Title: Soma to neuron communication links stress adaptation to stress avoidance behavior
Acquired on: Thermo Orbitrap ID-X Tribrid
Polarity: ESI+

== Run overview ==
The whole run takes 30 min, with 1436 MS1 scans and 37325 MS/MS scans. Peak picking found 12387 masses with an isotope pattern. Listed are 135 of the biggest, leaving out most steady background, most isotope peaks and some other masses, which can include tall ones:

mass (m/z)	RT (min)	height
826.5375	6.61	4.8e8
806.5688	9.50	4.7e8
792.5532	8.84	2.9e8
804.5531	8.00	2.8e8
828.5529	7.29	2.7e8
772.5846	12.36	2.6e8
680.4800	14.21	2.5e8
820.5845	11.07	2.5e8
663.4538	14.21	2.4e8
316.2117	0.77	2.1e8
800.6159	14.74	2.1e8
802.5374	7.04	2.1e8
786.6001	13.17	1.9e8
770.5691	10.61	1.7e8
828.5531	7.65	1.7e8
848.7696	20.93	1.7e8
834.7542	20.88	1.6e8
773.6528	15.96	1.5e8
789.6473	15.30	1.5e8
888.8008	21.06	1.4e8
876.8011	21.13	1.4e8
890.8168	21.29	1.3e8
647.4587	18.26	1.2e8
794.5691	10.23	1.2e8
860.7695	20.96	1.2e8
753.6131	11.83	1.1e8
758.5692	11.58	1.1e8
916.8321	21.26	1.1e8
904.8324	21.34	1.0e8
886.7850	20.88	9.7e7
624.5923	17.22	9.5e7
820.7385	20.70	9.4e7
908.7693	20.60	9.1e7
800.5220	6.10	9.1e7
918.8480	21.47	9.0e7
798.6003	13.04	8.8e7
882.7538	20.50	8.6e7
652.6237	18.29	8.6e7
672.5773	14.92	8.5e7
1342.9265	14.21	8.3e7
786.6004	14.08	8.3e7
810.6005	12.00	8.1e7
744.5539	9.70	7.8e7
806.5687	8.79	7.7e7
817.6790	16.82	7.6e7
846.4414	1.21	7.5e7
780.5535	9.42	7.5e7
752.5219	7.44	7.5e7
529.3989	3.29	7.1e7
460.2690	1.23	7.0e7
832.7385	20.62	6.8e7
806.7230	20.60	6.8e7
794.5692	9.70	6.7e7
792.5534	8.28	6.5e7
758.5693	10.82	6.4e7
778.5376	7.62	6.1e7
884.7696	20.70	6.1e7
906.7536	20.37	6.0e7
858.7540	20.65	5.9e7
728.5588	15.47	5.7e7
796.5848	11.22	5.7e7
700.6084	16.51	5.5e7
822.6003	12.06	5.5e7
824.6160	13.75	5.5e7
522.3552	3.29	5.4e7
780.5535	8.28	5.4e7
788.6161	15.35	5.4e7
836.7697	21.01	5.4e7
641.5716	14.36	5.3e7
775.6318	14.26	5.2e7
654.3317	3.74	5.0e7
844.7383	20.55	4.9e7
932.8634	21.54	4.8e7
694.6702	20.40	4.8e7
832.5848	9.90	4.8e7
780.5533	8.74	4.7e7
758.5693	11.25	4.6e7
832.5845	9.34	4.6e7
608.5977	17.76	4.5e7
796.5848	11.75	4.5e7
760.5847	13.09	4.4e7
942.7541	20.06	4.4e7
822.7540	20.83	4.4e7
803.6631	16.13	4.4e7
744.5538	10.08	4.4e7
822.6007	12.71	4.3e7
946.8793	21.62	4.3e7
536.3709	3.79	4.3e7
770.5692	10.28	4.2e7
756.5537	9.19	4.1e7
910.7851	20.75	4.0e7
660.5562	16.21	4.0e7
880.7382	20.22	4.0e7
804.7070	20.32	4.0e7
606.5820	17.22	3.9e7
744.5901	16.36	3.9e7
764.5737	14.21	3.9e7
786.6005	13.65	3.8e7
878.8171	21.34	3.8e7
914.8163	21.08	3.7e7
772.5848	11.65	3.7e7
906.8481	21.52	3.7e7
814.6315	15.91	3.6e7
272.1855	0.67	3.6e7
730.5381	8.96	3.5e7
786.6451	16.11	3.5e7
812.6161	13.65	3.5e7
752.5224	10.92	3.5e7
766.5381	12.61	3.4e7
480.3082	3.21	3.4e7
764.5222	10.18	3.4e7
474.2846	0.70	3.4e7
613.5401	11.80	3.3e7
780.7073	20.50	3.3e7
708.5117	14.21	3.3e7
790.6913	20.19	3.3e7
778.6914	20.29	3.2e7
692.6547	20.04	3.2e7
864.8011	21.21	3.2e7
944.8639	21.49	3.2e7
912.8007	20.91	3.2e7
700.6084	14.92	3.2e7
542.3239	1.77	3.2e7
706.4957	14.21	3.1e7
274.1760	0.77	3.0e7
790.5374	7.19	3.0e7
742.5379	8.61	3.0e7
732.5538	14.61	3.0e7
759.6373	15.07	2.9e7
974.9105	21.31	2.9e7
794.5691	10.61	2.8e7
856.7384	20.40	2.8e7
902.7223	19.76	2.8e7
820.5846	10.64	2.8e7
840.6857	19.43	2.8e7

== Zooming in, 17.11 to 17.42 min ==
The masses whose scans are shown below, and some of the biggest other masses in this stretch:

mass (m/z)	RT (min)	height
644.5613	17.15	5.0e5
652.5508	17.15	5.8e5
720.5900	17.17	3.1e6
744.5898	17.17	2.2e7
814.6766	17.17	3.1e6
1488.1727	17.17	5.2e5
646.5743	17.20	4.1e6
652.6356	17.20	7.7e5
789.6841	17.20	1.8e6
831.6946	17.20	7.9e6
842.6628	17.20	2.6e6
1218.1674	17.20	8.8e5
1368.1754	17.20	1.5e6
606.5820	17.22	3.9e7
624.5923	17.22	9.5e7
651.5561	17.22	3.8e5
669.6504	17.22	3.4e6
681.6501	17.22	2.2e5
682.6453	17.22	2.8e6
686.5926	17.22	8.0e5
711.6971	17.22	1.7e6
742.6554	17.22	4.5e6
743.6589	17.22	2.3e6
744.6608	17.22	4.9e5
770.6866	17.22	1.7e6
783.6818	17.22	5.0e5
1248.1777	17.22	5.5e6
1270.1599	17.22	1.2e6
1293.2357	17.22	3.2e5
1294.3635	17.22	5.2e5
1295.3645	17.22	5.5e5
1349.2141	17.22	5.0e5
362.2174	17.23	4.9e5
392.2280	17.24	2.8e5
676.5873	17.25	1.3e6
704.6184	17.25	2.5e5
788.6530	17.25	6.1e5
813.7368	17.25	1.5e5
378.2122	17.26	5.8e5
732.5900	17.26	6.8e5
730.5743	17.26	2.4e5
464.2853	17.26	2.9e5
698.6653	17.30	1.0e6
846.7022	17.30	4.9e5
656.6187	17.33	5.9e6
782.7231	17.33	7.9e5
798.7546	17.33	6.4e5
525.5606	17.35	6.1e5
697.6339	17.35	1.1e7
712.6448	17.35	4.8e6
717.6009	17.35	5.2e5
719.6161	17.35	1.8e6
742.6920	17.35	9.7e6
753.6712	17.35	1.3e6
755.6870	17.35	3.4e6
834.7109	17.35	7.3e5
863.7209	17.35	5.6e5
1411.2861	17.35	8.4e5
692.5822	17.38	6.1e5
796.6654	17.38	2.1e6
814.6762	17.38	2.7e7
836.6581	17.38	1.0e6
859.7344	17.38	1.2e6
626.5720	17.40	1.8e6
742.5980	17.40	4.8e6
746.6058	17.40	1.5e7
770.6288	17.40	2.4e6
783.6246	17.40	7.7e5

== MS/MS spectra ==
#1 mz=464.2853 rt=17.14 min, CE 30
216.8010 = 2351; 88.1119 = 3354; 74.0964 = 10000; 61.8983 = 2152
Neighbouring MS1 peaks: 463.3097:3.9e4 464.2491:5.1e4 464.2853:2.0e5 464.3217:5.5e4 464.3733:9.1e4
Ion formula probably C22H42NO9+. This ion alone may not settle the call. The spectrum may be mixed.
Fragment ions:
- m/z 88.1119 C5H14N+
- m/z 74.0964 C4H12N+

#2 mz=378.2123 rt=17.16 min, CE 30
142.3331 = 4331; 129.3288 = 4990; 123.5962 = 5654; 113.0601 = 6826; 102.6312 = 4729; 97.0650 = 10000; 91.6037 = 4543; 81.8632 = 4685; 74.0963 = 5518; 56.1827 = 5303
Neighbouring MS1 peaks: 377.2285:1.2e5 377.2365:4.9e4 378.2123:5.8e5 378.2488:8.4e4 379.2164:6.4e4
The ion is C17H32NO8+. A better scan would help confirm this. Some main peaks are unassigned, so the spectrum may be mixed.

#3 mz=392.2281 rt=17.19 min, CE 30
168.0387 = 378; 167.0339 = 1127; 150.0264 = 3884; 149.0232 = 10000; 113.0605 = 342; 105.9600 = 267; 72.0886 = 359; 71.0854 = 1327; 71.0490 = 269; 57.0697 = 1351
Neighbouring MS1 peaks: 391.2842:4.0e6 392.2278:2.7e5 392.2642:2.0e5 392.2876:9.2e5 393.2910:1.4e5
Ion formula probably C18H34NO8+. This spectrum alone may not be enough to confirm it. The spectrum may be mixed.
Fragment ions:
- m/z 167.0339 C8H7O4+
- m/z 149.0232 C8H5O3+
- m/z 71.0854 C5H11+
- m/z 57.0697 C4H9+

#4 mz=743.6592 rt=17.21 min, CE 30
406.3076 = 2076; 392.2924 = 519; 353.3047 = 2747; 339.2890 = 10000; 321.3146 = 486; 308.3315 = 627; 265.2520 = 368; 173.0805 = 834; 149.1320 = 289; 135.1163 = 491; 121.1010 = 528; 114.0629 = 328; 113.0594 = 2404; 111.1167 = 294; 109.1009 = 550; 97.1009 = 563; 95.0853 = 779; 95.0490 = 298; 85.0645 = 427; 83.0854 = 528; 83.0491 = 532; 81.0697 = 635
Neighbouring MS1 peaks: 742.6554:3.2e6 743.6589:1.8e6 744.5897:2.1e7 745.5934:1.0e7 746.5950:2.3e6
Low-mass fragments fit 173.0805 C8H13O4+, 121.1010 C9H13+, 113.0594 C6H9O2+, 109.1009 C8H13+, 97.1009 C7H13+, 95.0853 C7H11+, 83.0854 C6H11+, 83.0491 C5H7O+, 81.0697 C6H9+.

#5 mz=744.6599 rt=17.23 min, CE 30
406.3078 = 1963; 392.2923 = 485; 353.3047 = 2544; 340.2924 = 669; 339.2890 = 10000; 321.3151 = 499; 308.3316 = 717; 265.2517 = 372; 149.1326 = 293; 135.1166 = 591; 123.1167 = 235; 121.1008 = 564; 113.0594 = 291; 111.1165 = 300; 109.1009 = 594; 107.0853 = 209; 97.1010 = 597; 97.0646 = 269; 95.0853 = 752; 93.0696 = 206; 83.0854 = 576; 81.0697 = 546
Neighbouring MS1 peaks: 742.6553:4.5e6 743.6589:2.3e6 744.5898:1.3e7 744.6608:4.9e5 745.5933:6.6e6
Low-mass fragments fit 135.1166 C10H15+, 121.1008 C9H13+, 109.1009 C8H13+, 97.1010 C7H13+, 95.0853 C7H11+, 83.0854 C6H11+, 81.0697 C6H9+. The spectrum may be mixed.

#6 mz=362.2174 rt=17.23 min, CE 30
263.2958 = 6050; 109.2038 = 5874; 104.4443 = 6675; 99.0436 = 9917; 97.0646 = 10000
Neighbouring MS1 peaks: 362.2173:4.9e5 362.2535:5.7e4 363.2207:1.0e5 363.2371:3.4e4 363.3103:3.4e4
Ion formula probably C17H32NO7+.
Chance of each structure for C17H28O7 [M+NH4]+:
- 0.34 [6-oxo-6-(2-prop-2-enoyloxyethoxy)hexyl] 6-hydroxyhexanoate, C=CC(=O)OCCOC(=O)CCCCCOC(=O)CCCCCO
- 0.66 something else
Fragment ions:
- m/z 99.0436 C5H7O2+
- m/z 97.0646 C6H9O+

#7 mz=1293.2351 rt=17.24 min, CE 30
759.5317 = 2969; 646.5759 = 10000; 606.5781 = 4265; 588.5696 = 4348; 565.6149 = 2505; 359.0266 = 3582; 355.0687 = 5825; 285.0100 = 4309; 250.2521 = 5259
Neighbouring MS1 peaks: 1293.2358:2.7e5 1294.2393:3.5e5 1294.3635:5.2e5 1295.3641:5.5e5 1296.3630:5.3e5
Reads as siloxane background ion. A better scan would help confirm this.

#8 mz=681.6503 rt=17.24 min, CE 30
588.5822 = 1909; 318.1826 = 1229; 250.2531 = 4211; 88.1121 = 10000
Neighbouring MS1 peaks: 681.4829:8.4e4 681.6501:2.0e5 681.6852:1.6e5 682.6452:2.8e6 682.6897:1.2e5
Likely the lipid Cer 42:2;O3 (C42H81NO4, [M+NH4]+). A better scan would help confirm this. The spectrum may be mixed.
Fragment ions:
- m/z 250.2531 C17H32N+
- m/z 88.1121 C5H14N+

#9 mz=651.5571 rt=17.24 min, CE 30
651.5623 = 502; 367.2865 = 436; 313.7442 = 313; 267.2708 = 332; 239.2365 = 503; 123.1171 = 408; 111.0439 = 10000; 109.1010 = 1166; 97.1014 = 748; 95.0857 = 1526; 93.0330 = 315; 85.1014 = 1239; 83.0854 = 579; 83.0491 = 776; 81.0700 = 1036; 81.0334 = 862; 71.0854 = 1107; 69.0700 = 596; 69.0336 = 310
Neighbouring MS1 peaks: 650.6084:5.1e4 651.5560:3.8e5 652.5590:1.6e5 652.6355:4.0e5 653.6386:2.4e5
Ion C40H75O6+, likely [M+H]+ of C40H74O6; structure open.
Chance of each structure for C40H74O6 [M+H]+:
- 0.46 CCCCCCCCCCCCCCCCCC(=O)OC1COC2C(OC(=O)CCCCCCCCCCCCCCC)COC12
- 0.54 something else
Fragment ions:
- m/z 651.5623 precursor
- m/z 239.2365 C16H31O+
- m/z 123.1171 C9H15+
- m/z 111.0439 C6H7O2+
- m/z 109.1010 C8H13+
- m/z 97.1014 C7H13+
- m/z 95.0857 C7H11+
- m/z 85.1014 C6H13+
- m/z 83.0854 C6H11+
- m/z 83.0491 C5H7O+
- m/z 81.0700 C6H9+
- m/z 81.0334 C5H5O+
- m/z 71.0854 C5H11+
- m/z 69.0700 C5H9+

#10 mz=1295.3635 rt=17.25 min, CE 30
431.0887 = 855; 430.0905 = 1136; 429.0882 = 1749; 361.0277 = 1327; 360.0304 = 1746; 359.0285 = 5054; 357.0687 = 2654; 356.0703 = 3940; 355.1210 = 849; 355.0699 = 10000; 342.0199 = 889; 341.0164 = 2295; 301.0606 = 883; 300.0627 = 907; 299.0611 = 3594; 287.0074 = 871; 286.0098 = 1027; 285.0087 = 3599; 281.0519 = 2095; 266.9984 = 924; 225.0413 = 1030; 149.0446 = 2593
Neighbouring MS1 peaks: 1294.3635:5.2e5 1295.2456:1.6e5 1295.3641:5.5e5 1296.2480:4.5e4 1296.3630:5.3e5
Low-mass fragments fit 149.0446 C5H9O5+.

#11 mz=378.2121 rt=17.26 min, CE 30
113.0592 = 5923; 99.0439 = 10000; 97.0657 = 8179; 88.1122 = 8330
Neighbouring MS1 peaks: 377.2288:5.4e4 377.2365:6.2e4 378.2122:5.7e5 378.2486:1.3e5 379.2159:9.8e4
Ion formula probably C17H32NO8+.
Fragment ions:
- m/z 113.0592 C6H9O2+
- m/z 99.0439 C5H7O2+
- m/z 88.1122 C5H14N+

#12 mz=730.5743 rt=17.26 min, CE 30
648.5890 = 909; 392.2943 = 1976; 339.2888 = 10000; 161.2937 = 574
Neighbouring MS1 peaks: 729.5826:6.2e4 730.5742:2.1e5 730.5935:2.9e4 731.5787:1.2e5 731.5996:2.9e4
The ion is C41H81NO7P+. Class: Glycerophospholipids.
Fragment ions:
- m/z 392.2943 C27H38NO+
- m/z 339.2888 C21H39O3+

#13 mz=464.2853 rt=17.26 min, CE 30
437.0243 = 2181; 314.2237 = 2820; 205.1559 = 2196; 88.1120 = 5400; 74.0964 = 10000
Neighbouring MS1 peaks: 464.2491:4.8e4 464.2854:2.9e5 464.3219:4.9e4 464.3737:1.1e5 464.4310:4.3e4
Ion formula probably C22H42NO9+. This ion alone may not settle the call.
Fragment ions:
- m/z 314.2237 C21H30O2+•
- m/z 88.1120 C5H14N+
- m/z 74.0964 C4H12N+

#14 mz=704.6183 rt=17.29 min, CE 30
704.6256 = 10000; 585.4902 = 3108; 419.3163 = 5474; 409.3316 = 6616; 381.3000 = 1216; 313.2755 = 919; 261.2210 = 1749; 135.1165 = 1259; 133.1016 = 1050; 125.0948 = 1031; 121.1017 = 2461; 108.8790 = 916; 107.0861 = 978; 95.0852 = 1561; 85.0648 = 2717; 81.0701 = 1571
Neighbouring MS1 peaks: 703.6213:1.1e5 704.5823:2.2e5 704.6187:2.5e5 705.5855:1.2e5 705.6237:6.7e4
Low-mass fragments fit 135.1165 C10H15+, 95.0852 C7H11+, 85.0648 C5H9O+, 81.0701 C6H9+.

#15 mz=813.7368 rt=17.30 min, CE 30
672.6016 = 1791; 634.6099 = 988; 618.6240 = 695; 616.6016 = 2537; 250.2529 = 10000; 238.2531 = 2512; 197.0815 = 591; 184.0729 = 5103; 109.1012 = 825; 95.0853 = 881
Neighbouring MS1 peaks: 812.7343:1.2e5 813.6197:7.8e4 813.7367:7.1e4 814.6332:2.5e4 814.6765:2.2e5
Low-mass fragments fit 109.1012 C8H13+, 95.0853 C7H11+. The spectrum may be mixed.

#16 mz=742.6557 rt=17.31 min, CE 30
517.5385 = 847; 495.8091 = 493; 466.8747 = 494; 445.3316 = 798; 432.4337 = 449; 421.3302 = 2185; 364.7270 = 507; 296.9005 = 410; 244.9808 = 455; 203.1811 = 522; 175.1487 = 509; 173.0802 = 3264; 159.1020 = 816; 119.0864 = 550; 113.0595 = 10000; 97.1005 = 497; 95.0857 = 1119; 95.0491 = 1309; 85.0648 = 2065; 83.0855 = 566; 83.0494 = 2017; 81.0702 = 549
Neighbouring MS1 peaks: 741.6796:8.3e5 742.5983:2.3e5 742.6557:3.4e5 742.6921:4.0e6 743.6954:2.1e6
Ranked ion formulas (unconfirmed): C44H88NO7+, score 0.88. If right, neutral C44H87NO7, [M+H]+. Assuming C44H88NO7+: fragment formulas: 175.1487 C13H19+, 173.0802 C8H13O4+, 159.1020 C8H15O3+, 113.0595 C6H9O2+, 97.1005 C7H13+, 95.0857 C7H11+, 95.0491 C6H7O+, 85.0648 C5H9O+, 83.0855 C6H11+, 83.0494 C5H7O+, 81.0702 C6H9+. The spectrum may be mixed.

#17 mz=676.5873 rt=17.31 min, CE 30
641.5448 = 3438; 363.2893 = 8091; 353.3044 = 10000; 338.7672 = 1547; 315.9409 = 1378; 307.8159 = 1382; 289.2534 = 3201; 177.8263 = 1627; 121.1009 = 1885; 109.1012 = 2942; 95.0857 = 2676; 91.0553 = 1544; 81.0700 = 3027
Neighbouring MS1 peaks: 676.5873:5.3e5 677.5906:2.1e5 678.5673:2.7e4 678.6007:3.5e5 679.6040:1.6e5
Ion C42H78NO5+, likely [M+NH4]+ of C42H74O5; structure open. Class: Glycerolipids.
Fragment ions:
- m/z 363.2893 C23H39O3+
- m/z 353.3044 C22H41O3+
- m/z 121.1009 C9H13+
- m/z 109.1012 C8H13+
- m/z 95.0857 C7H11+
- m/z 81.0700 C6H9+

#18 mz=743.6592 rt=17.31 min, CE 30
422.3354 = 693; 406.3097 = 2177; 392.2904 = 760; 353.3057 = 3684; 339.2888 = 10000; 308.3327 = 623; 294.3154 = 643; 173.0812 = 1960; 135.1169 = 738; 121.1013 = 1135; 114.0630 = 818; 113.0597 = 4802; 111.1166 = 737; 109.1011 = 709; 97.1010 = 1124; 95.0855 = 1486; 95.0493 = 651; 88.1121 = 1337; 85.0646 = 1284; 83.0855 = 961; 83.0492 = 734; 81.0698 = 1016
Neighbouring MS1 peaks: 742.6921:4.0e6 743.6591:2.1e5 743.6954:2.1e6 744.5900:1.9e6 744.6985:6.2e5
Low-mass fragments fit 135.1169 C10H15+, 121.1013 C9H13+, 113.0597 C6H9O2+, 111.1166 C8H15+, 109.1011 C8H13+, 97.1010 C7H13+, 95.0855 C7H11+, 95.0493 C6H7O+, 88.1121 C5H14N+, 85.0646 C5H9O+, 83.0855 C6H11+, 83.0492 C5H7O+, 81.0698 C6H9+. The spectrum may be mixed.

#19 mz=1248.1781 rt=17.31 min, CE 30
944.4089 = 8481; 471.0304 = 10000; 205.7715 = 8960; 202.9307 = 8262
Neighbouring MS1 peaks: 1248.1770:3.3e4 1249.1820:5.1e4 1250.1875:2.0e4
The ion is C78H155N2O8+. This ion alone may not settle the call. Some main peaks are unassigned, so the spectrum may be mixed.

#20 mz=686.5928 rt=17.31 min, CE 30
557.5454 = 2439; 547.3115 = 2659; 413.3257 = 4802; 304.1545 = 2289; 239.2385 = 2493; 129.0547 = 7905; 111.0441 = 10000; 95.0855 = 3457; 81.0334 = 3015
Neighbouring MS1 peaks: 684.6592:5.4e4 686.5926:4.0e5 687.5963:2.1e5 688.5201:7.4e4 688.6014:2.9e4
The ion is C40H80NO7+.
Fragment ions:
- m/z 413.3257 C24H45O5+
- m/z 129.0547 C6H9O3+
- m/z 111.0441 C6H7O2+
- m/z 95.0855 C7H11+
- m/z 81.0334 C5H5O+

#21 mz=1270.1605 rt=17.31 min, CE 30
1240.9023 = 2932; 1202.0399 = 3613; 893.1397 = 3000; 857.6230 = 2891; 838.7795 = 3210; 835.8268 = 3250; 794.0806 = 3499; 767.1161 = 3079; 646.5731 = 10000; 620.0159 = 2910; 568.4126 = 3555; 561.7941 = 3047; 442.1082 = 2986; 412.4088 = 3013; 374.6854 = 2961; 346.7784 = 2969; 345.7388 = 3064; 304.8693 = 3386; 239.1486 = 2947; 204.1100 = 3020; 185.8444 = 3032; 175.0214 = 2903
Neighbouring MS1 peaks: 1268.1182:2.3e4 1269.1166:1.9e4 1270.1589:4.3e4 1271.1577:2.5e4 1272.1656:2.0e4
Ion formula probably C78H154N2NaO8+. This ion alone may not settle the call. Some main peaks are unassigned, so the spectrum may be mixed.

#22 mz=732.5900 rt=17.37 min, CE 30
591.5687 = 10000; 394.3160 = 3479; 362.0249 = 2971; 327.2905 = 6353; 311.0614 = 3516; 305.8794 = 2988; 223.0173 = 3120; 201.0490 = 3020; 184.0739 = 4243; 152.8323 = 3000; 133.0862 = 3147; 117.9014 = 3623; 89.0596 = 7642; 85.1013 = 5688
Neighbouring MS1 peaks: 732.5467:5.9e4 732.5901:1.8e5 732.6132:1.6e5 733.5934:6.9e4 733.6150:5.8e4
Ion formula probably C41H83NO7P+. Class: Glycerophospholipids. The spectrum may be mixed.
Fragment ions:
- m/z 591.5687 C39H75O3+ (loss of C2H8NO4P)
- m/z 327.2905 C23H37N+•
- m/z 184.0739 C5H15NO4P+
- m/z 85.1013 C6H13+

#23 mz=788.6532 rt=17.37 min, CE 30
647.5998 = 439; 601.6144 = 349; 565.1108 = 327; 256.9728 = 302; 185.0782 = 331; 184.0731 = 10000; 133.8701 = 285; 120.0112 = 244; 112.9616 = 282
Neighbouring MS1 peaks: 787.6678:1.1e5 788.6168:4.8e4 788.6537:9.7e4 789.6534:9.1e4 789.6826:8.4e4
Lipid: PC O-37:1 (C45H90NO7P, [M+H]+). Only the total of carbons and double bonds is known.
Fragment ions:
- m/z 184.0731 C5H15NO4P+

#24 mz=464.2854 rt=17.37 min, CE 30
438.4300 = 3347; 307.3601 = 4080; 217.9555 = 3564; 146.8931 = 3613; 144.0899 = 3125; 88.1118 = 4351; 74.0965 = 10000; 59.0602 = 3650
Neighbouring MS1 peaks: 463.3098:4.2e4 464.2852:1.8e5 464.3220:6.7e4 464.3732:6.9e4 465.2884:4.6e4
Ion formula probably C22H42NO9+. This ion alone may not settle the call.

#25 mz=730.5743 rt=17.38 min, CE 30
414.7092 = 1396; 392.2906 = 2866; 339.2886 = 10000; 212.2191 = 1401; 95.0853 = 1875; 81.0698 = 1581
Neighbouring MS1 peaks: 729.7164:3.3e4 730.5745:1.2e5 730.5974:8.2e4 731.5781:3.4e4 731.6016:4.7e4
The ion is C41H81NO7P+. Class: Glycerophospholipids.
Fragment ions:
- m/z 392.2906 C20H43NO4P+
- m/z 339.2886 C21H39O3+
- m/z 95.0853 C7H11+
- m/z 81.0698 C6H9+

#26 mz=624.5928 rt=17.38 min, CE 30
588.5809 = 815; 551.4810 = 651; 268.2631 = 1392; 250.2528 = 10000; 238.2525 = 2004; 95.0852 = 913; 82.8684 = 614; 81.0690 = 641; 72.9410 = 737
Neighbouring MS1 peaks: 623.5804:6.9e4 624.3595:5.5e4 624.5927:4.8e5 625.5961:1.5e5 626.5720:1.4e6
Ion C39H78NO4+, likely [M+H]+ of C39H77NO4; structure open.
Fragment ions:
- m/z 268.2631 C17H34NO+
- m/z 250.2528 C17H32N+
- m/z 238.2525 C16H32N+
- m/z 95.0852 C7H11+
- m/z 81.0690 C6H9+

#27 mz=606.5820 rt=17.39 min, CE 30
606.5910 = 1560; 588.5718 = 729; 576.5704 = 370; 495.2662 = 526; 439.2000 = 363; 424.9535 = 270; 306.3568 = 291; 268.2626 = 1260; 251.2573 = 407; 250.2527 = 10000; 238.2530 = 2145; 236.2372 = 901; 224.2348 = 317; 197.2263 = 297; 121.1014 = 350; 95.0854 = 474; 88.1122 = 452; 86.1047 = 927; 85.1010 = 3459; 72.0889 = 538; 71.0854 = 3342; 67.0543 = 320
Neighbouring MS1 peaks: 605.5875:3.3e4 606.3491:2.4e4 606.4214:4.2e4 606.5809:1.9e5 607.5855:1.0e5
Elutes with scan 26, and together they fit one molecule, C39H77NO4, as [M+H]+ there and [M+H-H2O]+ here. So this ion is probably C39H76NO3+.
Fragment ions:
- m/z 588.5718 C39H74NO2+ (loss of H2O)
- m/z 268.2626 C17H34NO+
- m/z 250.2527 C17H32N+
- m/z 238.2530 C16H32N+
- m/z 236.2372 C16H30N+
- m/z 95.0854 C7H11+
- m/z 88.1122 C5H14N+
- m/z 85.1010 C6H13+
- m/z 71.0854 C5H11+

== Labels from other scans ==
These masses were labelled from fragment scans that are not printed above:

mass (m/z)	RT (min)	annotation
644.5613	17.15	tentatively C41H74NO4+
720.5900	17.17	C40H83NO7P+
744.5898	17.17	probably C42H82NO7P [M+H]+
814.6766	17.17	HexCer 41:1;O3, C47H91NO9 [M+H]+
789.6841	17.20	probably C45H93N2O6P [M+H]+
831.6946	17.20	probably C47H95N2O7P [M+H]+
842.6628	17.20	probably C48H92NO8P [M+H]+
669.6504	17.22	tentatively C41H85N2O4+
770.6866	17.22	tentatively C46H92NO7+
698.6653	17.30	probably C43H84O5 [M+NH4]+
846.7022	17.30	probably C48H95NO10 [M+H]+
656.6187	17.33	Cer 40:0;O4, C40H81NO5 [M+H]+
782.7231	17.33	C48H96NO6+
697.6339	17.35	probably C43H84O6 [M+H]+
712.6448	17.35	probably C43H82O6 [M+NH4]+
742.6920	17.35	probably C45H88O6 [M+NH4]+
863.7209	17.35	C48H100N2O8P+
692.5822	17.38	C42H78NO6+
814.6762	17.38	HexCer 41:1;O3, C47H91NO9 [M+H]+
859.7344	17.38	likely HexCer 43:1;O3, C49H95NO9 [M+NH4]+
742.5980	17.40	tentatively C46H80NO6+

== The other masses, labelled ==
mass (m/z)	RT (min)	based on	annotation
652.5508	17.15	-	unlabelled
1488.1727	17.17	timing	probably [2M+H]+ of the molecule that gives 744.5898 (C42H82NO7P)
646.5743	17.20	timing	probably [M+Na]+ of the molecule that gives 624.5923 (C39H77NO4)
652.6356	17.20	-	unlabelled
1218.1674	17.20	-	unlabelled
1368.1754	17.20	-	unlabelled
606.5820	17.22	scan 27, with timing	probably [M+H-H2O]+ of the molecule that gives 624.5923 (C39H77NO4)
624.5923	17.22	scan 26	probably C39H77NO4 [M+H]+
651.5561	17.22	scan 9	probably C40H74O6 [M+H]+
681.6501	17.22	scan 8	likely Cer 42:2;O3, C42H81NO4 [M+NH4]+ (the spectrum may be mixed)
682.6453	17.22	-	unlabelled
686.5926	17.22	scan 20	C40H80NO7+
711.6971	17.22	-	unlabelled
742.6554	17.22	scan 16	unlabelled
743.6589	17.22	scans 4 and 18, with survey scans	probably an isotope peak of 742.6554
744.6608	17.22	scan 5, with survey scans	probably an isotope peak of 742.6554
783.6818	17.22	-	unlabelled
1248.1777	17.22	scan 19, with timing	probably [2M+H]+ of the molecule that gives 624.5923 (C39H77NO4)
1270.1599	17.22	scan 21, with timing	probably [2M+Na]+ of the molecule that gives 624.5923 (C39H77NO4)
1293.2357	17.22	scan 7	probably a siloxane background ion
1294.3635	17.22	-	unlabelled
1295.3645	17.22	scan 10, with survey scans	probably an isotope peak of 1294.3635
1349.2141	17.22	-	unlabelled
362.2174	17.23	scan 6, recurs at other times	tentatively C17H32NO7+ (perhaps background, or a peak's tail)
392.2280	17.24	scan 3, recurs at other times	tentatively C18H34NO8+ (the spectrum may be mixed) (perhaps background, or a peak's tail)
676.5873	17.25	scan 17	probably C42H74O5 [M+NH4]+
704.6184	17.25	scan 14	unlabelled
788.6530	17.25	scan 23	PC O-37:1, C45H90NO7P [M+H]+
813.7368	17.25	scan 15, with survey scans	probably an isotope peak of 812.7339
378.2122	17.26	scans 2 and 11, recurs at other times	probably C17H32NO8+ (the spectrum may be mixed) (perhaps background, or a peak's tail)
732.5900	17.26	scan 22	tentatively C41H83NO7P+ (the spectrum may be mixed)
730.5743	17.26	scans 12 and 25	C41H81NO7P+
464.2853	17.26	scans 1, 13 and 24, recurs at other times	tentatively C22H42NO9+ (the spectrum may be mixed) (perhaps background, or a peak's tail)
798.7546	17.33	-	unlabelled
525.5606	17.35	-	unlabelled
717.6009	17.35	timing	probably [M+Na]+ of the molecule that gives 712.6448 (C43H82O6)
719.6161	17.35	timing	probably [M+Na]+ of the molecule that gives 697.6339 (C43H84O6)
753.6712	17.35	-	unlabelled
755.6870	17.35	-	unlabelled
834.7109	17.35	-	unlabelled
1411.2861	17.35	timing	probably [2M+NH4]+ of the molecule that gives 697.6339 (C43H84O6)
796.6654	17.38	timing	probably [M+H-H2O]+ of the molecule that gives 814.6762 (HexCer 41:1;O3)
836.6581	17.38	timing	probably [M+Na]+ of the molecule that gives 814.6762 (HexCer 41:1;O3)
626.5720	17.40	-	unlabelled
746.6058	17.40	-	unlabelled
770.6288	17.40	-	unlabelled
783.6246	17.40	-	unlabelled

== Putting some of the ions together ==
- At 17.17 min, 2 masses probably come from one molecule, C42H82NO7P: 744.5898 [M+H]+ and 1488.1727 [2M+H]+.
- At 17.22 min, 5 masses probably come from one molecule, C39H77NO4: 624.5923 [M+H]+, 646.5743 [M+Na]+, 606.5820 [M+H-H2O]+, 1248.1777 [2M+H]+ and 1270.1599 [2M+Na]+.
- At 17.35 min, 3 masses probably come from one molecule, C43H84O6: 697.6339 [M+H]+, 719.6161 [M+Na]+ and 1411.2861 [2M+NH4]+.
- At 17.35 min, 2 masses probably come from one molecule, C43H82O6: 712.6448 [M+NH4]+ and 717.6009 [M+Na]+.
- At 17.38 min, 3 masses probably come from one molecule, HexCer 41:1;O3 (C47H91NO9): 814.6762 [M+H]+, 836.6581 [M+Na]+ and 796.6654 [M+H-H2O]+.